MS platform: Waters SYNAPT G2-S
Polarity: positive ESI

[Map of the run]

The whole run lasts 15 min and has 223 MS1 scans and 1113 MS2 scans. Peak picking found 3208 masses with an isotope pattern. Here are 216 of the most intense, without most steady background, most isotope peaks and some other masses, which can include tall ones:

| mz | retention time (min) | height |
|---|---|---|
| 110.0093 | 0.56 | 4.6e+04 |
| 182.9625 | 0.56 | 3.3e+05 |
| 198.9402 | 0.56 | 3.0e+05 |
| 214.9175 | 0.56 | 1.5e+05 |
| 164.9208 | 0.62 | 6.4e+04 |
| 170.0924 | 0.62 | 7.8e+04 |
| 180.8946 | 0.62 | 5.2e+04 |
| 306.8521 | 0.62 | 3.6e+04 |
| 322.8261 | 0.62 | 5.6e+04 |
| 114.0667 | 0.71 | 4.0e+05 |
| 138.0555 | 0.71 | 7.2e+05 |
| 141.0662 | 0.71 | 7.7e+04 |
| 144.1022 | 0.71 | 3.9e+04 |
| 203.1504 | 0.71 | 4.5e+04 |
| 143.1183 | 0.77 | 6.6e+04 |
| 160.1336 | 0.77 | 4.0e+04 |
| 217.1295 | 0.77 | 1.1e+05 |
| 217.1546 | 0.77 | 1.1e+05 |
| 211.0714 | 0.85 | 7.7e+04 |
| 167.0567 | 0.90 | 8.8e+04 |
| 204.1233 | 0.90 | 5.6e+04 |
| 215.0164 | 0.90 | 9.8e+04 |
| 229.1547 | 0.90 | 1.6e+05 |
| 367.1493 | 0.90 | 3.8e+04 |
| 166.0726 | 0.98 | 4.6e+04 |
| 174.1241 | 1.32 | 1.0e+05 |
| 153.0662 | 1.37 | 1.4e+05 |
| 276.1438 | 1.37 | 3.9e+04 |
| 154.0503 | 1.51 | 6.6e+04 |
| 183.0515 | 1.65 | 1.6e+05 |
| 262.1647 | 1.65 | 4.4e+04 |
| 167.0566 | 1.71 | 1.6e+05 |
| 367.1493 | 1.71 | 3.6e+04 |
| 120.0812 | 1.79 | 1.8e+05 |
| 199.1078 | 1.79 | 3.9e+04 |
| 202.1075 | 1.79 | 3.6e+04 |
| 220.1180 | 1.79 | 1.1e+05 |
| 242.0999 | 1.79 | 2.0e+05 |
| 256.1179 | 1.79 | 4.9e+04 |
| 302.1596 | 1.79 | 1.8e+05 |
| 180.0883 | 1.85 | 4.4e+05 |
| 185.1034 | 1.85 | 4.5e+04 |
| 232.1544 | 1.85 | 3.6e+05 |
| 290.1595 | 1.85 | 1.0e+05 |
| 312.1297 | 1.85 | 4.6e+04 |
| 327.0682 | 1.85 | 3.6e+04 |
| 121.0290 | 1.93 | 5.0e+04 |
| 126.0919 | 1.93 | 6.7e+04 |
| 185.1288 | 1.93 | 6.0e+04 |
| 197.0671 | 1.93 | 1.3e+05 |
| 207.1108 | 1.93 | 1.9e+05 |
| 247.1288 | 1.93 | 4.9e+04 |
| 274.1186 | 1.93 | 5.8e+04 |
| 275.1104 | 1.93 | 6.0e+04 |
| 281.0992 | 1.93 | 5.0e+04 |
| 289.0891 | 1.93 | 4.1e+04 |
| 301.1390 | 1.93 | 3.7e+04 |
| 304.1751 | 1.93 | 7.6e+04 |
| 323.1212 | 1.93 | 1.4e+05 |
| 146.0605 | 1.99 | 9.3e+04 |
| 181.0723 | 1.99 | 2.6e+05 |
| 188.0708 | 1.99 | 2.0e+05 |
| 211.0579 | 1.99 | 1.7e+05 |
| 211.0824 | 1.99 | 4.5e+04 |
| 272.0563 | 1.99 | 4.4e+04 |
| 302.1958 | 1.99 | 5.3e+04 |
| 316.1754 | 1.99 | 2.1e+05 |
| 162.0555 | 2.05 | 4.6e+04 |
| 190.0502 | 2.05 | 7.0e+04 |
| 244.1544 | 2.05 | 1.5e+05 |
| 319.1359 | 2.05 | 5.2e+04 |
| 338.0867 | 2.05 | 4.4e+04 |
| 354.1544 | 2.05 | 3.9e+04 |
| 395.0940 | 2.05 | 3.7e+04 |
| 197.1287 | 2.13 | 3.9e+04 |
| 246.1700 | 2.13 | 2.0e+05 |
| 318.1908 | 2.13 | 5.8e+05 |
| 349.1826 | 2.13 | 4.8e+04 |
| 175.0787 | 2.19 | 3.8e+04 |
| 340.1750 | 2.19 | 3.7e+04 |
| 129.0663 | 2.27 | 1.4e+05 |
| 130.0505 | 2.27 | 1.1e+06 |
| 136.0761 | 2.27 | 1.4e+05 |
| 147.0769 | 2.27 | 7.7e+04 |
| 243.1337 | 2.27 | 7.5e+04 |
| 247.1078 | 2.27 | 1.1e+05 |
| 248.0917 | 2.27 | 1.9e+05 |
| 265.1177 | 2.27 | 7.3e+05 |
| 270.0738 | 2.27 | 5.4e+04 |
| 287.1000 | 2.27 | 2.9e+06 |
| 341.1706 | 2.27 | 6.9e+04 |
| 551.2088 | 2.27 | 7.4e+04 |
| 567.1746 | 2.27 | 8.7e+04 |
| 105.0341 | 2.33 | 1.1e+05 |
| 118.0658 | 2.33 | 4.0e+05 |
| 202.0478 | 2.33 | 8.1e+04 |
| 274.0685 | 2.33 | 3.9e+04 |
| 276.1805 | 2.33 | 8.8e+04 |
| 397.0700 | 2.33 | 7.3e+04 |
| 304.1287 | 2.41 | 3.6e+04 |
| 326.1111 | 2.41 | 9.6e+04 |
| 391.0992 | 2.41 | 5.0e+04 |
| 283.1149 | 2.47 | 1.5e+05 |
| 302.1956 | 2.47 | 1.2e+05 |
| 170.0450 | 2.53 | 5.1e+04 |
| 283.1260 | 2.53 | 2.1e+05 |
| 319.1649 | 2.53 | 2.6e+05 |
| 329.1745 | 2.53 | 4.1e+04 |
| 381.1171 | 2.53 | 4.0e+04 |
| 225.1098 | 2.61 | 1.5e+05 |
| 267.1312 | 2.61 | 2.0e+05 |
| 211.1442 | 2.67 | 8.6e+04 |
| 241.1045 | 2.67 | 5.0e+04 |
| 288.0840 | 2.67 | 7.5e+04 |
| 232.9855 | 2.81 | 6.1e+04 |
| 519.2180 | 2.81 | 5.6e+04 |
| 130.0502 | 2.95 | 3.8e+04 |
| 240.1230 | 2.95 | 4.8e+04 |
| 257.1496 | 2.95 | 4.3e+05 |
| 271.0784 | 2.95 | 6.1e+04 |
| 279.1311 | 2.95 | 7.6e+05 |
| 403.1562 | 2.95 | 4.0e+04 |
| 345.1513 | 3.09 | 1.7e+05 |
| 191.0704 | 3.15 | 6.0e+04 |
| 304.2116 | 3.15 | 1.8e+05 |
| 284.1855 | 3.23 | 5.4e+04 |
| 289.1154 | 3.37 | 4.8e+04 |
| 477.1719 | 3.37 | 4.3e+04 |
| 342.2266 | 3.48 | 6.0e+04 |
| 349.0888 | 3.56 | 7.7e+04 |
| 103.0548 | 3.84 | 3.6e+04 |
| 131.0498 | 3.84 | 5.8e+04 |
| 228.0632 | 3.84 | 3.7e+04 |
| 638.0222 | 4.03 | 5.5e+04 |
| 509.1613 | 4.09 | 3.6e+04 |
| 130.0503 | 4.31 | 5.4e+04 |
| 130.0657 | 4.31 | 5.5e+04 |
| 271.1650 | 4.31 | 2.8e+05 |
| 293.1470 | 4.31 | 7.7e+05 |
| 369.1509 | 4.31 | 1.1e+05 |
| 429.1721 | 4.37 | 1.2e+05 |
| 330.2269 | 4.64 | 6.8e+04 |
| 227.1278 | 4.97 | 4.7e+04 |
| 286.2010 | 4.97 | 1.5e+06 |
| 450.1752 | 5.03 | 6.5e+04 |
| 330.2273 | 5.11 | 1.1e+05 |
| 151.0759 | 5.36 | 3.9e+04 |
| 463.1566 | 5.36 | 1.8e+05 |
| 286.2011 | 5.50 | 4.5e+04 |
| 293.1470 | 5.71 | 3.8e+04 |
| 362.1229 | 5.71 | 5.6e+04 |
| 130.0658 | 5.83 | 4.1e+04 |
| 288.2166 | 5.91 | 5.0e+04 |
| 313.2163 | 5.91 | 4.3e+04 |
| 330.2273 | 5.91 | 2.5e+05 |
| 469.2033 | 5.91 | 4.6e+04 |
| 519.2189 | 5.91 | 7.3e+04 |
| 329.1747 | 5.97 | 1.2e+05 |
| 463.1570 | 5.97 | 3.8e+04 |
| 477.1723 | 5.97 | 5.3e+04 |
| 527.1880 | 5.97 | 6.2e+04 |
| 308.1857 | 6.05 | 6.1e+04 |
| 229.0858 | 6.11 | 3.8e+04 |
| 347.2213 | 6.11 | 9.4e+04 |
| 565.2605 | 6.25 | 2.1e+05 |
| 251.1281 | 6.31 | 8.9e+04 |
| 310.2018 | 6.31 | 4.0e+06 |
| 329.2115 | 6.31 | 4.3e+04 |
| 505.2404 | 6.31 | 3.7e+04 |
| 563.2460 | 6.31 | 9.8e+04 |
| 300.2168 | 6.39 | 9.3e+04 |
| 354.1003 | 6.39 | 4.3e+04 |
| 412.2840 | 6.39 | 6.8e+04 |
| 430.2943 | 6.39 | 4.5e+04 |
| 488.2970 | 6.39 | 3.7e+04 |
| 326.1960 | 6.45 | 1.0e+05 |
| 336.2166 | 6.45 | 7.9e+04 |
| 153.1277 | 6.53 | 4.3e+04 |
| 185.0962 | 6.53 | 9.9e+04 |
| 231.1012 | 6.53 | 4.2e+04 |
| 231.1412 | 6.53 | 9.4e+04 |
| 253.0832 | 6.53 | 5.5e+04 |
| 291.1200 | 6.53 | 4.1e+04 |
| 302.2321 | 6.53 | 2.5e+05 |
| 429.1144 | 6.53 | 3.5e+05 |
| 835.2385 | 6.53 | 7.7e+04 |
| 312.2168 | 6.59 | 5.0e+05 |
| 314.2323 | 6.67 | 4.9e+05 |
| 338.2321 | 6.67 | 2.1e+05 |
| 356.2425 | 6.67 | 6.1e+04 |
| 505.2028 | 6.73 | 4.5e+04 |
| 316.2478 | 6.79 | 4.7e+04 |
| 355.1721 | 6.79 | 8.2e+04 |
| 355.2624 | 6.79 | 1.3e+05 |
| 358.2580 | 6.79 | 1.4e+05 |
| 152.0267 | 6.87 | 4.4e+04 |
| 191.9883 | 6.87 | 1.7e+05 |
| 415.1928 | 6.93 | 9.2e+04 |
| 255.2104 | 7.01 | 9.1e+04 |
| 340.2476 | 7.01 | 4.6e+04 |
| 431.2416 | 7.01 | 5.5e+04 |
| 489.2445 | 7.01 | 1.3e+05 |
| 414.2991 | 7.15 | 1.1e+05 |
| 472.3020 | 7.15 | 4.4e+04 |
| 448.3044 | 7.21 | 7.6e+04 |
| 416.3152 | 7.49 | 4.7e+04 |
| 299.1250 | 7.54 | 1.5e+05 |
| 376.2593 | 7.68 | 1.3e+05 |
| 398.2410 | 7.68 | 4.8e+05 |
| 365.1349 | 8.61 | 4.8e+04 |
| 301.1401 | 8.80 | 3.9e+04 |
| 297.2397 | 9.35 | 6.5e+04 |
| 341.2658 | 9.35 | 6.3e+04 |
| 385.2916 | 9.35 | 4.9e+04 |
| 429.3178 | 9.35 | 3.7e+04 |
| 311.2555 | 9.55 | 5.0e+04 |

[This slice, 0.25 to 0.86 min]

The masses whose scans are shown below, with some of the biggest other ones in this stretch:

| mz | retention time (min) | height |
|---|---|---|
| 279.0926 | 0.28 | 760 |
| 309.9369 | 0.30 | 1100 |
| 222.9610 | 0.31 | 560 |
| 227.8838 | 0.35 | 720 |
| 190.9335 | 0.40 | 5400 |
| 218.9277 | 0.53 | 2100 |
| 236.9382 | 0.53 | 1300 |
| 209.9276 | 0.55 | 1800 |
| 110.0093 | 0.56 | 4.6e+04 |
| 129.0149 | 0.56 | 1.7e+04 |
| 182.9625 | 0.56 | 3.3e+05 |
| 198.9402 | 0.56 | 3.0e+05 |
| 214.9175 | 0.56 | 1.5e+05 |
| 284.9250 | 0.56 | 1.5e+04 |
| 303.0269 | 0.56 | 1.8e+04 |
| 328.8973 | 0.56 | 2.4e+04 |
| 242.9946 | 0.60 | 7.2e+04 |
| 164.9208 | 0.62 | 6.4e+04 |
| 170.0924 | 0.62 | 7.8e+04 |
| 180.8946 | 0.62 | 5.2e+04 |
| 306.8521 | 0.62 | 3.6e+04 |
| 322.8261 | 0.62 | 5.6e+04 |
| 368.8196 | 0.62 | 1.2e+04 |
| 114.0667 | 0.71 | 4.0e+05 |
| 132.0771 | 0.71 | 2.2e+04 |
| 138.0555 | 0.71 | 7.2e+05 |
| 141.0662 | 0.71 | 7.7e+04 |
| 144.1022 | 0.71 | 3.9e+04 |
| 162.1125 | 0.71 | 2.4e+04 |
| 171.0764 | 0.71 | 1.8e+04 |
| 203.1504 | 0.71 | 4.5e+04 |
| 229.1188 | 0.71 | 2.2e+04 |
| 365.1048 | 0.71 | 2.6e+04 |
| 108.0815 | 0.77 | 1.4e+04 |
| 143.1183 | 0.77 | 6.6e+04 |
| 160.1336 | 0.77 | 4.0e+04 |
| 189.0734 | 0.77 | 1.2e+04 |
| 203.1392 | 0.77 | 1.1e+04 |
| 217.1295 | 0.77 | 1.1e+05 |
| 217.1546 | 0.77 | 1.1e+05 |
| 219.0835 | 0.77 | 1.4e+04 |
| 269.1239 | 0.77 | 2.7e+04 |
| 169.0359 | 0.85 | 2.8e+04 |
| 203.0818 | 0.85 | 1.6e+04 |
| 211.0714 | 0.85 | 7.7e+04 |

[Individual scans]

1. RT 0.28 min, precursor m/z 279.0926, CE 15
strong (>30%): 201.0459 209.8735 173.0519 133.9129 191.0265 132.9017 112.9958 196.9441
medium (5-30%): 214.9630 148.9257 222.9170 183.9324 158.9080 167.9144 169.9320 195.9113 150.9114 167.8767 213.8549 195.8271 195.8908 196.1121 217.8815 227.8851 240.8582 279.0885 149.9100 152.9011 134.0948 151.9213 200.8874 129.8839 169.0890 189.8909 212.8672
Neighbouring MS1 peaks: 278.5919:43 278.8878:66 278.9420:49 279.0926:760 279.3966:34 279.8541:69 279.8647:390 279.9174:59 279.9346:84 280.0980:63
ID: Tentatively Triphenylphosphine oxide, O=P(c1ccccc1)(c1ccccc1)c1ccccc1 (C18H15OP, [M+H]+). Much of the strong signal is not assigned to this ion.

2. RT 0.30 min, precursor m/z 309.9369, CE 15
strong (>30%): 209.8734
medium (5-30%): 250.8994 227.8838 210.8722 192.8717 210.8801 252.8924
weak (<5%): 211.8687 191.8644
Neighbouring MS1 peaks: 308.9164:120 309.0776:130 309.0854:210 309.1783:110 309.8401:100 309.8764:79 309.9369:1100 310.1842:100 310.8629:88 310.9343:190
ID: Reads as inorganic or metal-containing ion. Estimated probability 0.80.

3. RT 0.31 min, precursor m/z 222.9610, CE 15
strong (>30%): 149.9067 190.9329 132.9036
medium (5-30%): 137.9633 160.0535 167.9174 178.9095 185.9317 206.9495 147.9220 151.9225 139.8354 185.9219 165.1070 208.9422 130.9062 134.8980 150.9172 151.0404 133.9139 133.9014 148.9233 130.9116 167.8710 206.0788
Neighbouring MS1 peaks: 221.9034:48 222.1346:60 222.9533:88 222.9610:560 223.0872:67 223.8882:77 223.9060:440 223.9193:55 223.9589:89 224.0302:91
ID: Reads as inorganic or metal-containing ion. A better scan would help confirm this. Estimated probability 0.78. The spectrum may be mixed.

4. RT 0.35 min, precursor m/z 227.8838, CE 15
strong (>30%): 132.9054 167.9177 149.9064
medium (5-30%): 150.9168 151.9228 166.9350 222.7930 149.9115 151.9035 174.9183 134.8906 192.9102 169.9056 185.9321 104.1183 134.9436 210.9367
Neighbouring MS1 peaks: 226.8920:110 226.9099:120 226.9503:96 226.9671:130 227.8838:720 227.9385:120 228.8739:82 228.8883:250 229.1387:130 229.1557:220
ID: Reads as inorganic or metal-containing ion. Estimated probability 0.80.

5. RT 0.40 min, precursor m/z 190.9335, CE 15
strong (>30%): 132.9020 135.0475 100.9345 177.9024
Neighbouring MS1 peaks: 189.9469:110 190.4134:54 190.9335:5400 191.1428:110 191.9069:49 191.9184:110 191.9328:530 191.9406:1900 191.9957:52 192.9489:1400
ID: Reads as inorganic or metal-containing ion. A better scan would help confirm this. Estimated probability 0.78.

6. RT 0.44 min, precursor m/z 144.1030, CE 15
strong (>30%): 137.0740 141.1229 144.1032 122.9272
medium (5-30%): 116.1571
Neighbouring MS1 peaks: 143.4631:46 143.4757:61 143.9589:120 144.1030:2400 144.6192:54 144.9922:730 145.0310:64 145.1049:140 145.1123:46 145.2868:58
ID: Best ion formula, uncertain: C7H14NO2+. A better scan would help confirm this. Much of the strong signal is not assigned to this ion.

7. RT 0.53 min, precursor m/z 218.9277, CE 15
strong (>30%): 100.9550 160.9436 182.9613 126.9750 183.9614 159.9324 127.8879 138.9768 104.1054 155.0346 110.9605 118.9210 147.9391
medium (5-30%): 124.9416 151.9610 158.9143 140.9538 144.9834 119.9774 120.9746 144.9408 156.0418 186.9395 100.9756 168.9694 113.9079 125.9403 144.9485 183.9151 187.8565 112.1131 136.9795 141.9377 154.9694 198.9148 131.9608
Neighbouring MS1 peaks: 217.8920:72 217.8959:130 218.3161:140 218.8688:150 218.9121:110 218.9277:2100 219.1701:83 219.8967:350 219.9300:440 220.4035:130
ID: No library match. No confident formula.

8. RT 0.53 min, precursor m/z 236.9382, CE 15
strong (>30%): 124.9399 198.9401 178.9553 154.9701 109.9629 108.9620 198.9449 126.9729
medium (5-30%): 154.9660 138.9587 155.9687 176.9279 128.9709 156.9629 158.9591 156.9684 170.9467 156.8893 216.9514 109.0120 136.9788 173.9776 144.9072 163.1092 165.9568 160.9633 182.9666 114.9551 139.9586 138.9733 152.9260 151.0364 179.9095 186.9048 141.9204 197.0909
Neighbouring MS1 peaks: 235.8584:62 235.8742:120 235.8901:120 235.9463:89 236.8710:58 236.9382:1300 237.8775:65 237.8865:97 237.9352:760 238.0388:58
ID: Reads as inorganic or metal-containing ion. A better scan would help confirm this. Estimated probability 0.78.

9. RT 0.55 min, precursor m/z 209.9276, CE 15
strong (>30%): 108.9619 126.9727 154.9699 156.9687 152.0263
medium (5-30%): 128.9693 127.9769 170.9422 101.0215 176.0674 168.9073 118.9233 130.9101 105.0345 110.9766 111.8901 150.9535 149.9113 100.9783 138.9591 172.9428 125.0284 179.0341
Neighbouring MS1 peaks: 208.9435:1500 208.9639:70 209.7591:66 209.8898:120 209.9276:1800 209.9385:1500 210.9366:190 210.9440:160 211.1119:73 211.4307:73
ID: Reads as inorganic or metal-containing ion. A better scan would help confirm this. Estimated probability 0.78. The spectrum may be mixed.

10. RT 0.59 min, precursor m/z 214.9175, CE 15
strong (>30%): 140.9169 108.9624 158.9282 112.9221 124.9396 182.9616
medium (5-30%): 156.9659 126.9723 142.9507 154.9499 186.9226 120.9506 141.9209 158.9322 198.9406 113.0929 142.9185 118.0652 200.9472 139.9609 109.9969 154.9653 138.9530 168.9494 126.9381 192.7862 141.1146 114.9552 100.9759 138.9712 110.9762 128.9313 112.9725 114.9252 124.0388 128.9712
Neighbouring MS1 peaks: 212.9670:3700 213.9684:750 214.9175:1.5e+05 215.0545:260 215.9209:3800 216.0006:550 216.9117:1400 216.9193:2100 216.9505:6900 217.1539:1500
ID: Reads as inorganic or metal-containing ion. Estimated probability 0.80.

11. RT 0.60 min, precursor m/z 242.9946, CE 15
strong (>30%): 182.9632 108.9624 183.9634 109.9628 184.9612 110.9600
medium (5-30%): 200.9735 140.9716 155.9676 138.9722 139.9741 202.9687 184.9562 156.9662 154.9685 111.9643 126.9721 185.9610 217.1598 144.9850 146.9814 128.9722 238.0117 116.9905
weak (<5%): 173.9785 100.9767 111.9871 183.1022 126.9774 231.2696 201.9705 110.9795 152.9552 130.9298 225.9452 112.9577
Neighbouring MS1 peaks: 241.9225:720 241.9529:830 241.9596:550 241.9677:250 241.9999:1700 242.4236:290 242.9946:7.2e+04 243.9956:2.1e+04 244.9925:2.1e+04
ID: Reads as inorganic or metal-containing ion. Estimated probability 0.80.

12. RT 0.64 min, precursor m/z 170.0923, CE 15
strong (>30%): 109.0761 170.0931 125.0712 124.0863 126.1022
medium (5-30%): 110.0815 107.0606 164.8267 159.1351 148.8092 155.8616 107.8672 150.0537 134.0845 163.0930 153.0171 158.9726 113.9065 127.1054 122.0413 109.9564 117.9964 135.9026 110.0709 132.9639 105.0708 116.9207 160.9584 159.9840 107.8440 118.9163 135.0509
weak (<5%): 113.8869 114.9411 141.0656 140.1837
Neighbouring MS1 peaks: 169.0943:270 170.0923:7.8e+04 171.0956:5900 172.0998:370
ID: Ion C7H12N3O2+, likely [M+H]+ of C7H11N3O2; structure open. Estimated probability 0.77.
Ranked candidates for C7H11N3O2 [M+H]+: 1-Methyl-L-histidine, Cn1cnc(CC(N)C(=O)O)c1, p=24%; 1-(1H-imidazol-2-yl)propan-2-ylcarbamic acid, CC(Cc1ncc[nH]1)NC(=O)O, p=8%; Ipronidazole, CC(C)c1ncc([N+](=O)[O-])n1C, p=4%; none of these, p=64%
Annotated peaks: 170.0931 = precursor; 141.0656 = C6H9N2O2+ (loss of CH3N); 126.1022 = C6H12N3+ (loss of CO2); 125.0712 = C6H9N2O+ (loss of CH3NO); 124.0863 = C6H10N3+ (loss of CH2O2); 110.0709 = C5H8N3+ (loss of C2H4O2); 109.0761 = C6H9N2+ (loss of CH3NO2); 107.0606 = C6H7N2+ (loss of CH5NO2)

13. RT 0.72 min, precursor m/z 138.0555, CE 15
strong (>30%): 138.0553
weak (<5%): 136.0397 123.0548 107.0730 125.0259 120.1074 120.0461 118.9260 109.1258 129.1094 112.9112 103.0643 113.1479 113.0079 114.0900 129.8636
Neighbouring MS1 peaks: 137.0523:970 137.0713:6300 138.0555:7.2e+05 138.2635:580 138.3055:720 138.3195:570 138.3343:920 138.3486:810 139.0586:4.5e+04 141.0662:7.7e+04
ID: Composition C7H8NO2+; not identified further. A better scan would help confirm this.

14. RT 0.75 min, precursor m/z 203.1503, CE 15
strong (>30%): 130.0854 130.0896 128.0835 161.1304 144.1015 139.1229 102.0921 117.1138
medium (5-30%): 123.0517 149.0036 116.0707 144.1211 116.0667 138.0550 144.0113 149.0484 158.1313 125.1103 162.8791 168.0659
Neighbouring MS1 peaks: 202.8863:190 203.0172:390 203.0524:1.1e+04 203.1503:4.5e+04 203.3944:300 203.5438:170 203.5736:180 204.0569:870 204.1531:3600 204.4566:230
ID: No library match. No confident formula. Small ions: 139.1229 C8H15N2+, 117.1138 C4H13N4+, 116.0707 C5H10NO2+.

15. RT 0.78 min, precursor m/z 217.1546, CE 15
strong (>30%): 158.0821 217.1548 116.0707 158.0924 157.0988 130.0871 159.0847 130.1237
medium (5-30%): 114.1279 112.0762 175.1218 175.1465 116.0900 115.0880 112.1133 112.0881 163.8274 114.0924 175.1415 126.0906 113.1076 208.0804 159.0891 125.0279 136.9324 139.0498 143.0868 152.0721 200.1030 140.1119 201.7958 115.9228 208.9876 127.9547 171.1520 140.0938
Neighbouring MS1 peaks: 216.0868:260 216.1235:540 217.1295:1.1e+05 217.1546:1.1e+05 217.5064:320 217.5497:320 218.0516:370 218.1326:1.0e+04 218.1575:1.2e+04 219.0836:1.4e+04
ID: Ion C10H21N2O3+, likely [M+H]+ of C10H20N2O3; structure open. Estimated probability 0.90.
Ranked candidates for C10H20N2O3 [M+H]+: CC(=O)NC(CCCNC(C)C)C(=O)O (in silico), p=21%; none of these, p=79%
Annotated peaks: 217.1548 = precursor; 158.0821 = C7H12NO3+ (loss of C3H9N); 130.1237 = C7H16NO+ (loss of C3H5NO2); 130.0871 = C6H12NO2+ (loss of C4H9NO); 126.0906 = C7H12NO+ (loss of C3H9NO2); 116.0707 = C5H10NO2+; 115.0880 = C5H11N2O+; 114.1279 = C7H16N+; 114.0924 = C6H12NO+; 113.1076 = C6H13N2+; 112.1133 = C7H14N+; 112.0762 = C6H10NO+

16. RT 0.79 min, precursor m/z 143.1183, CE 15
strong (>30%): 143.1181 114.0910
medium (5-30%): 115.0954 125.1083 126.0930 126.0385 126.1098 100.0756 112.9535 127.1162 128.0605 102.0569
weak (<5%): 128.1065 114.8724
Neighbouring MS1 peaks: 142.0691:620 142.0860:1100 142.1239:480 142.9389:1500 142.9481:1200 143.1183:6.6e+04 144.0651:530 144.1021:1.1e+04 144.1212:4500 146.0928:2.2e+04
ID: Best ion formula, uncertain: C7H15N2O+.

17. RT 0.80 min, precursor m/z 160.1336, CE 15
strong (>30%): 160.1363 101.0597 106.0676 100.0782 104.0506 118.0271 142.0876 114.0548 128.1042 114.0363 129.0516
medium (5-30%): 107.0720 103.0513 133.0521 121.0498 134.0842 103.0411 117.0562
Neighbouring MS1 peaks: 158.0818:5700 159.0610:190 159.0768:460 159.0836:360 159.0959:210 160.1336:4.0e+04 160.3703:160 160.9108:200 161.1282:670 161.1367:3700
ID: Best ion formula, uncertain: C8H18NO2+. A better scan would help confirm this. Much of the strong signal is not assigned to this ion.

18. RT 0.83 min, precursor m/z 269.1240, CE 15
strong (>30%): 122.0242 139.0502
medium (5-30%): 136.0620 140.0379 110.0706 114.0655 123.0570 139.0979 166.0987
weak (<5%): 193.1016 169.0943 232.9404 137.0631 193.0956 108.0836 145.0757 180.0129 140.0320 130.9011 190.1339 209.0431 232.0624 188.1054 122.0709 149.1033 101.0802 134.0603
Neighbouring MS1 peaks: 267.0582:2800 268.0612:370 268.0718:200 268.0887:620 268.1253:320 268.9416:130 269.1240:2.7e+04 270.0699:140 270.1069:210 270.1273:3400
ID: Best ion formula, uncertain: C11H17N4O4+. Estimated probability 0.53.
Annotated peaks: 139.0979 = C6H11N4+; 139.0502 = C6H7N2O2+; 122.0242 = C6H4NO2+; 114.0655 = C4H8N3O+; 110.0706 = C5H8N3+

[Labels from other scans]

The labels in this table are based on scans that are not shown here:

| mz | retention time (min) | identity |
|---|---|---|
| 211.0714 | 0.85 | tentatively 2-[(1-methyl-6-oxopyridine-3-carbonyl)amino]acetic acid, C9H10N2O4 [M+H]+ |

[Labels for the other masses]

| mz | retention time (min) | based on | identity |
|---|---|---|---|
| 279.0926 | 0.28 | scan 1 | tentatively Triphenylphosphine oxide, C18H15OP [M+H]+ (the spectrum may be mixed), usually a lab contaminant |
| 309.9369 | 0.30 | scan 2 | probably an inorganic or metal-containing ion |
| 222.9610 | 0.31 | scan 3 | probably an inorganic or metal-containing ion |
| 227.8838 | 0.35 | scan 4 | probably an inorganic or metal-containing ion |
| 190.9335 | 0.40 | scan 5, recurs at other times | probably an inorganic or metal-containing ion (perhaps background, or a peak's tail) |
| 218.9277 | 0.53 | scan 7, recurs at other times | no label (perhaps background, or a peak's tail) |
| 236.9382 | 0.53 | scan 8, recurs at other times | probably an inorganic or metal-containing ion (perhaps background, or a peak's tail) |
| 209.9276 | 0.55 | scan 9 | probably an inorganic or metal-containing ion |
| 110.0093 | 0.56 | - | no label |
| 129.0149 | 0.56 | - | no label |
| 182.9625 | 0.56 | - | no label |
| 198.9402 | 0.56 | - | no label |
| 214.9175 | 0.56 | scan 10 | probably an inorganic or metal-containing ion |
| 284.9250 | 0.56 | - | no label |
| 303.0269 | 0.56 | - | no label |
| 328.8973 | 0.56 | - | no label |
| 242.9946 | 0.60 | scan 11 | probably an inorganic or metal-containing ion |
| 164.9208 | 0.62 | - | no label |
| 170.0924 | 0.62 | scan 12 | probably C7H11N3O2 [M+H]+ |
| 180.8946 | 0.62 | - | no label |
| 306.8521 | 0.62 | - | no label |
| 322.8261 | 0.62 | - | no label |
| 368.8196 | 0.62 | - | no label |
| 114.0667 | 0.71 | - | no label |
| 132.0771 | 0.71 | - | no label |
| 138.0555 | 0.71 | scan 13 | probably C7H8NO2+ |
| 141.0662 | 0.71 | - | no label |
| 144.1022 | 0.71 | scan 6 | tentatively C7H14NO2+ (the spectrum may be mixed) |
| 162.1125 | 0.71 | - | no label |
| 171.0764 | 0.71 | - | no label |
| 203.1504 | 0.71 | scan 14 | no label |
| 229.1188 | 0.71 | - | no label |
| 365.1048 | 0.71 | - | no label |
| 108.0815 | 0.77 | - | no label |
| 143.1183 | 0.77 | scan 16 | tentatively C7H15N2O+ |
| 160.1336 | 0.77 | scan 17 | tentatively C8H18NO2+ (the spectrum may be mixed) |
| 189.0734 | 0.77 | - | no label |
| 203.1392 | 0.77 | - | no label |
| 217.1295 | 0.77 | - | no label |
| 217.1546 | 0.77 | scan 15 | probably C10H20N2O3 [M+H]+ |
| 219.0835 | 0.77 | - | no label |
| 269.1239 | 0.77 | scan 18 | tentatively C11H17N4O4+ |
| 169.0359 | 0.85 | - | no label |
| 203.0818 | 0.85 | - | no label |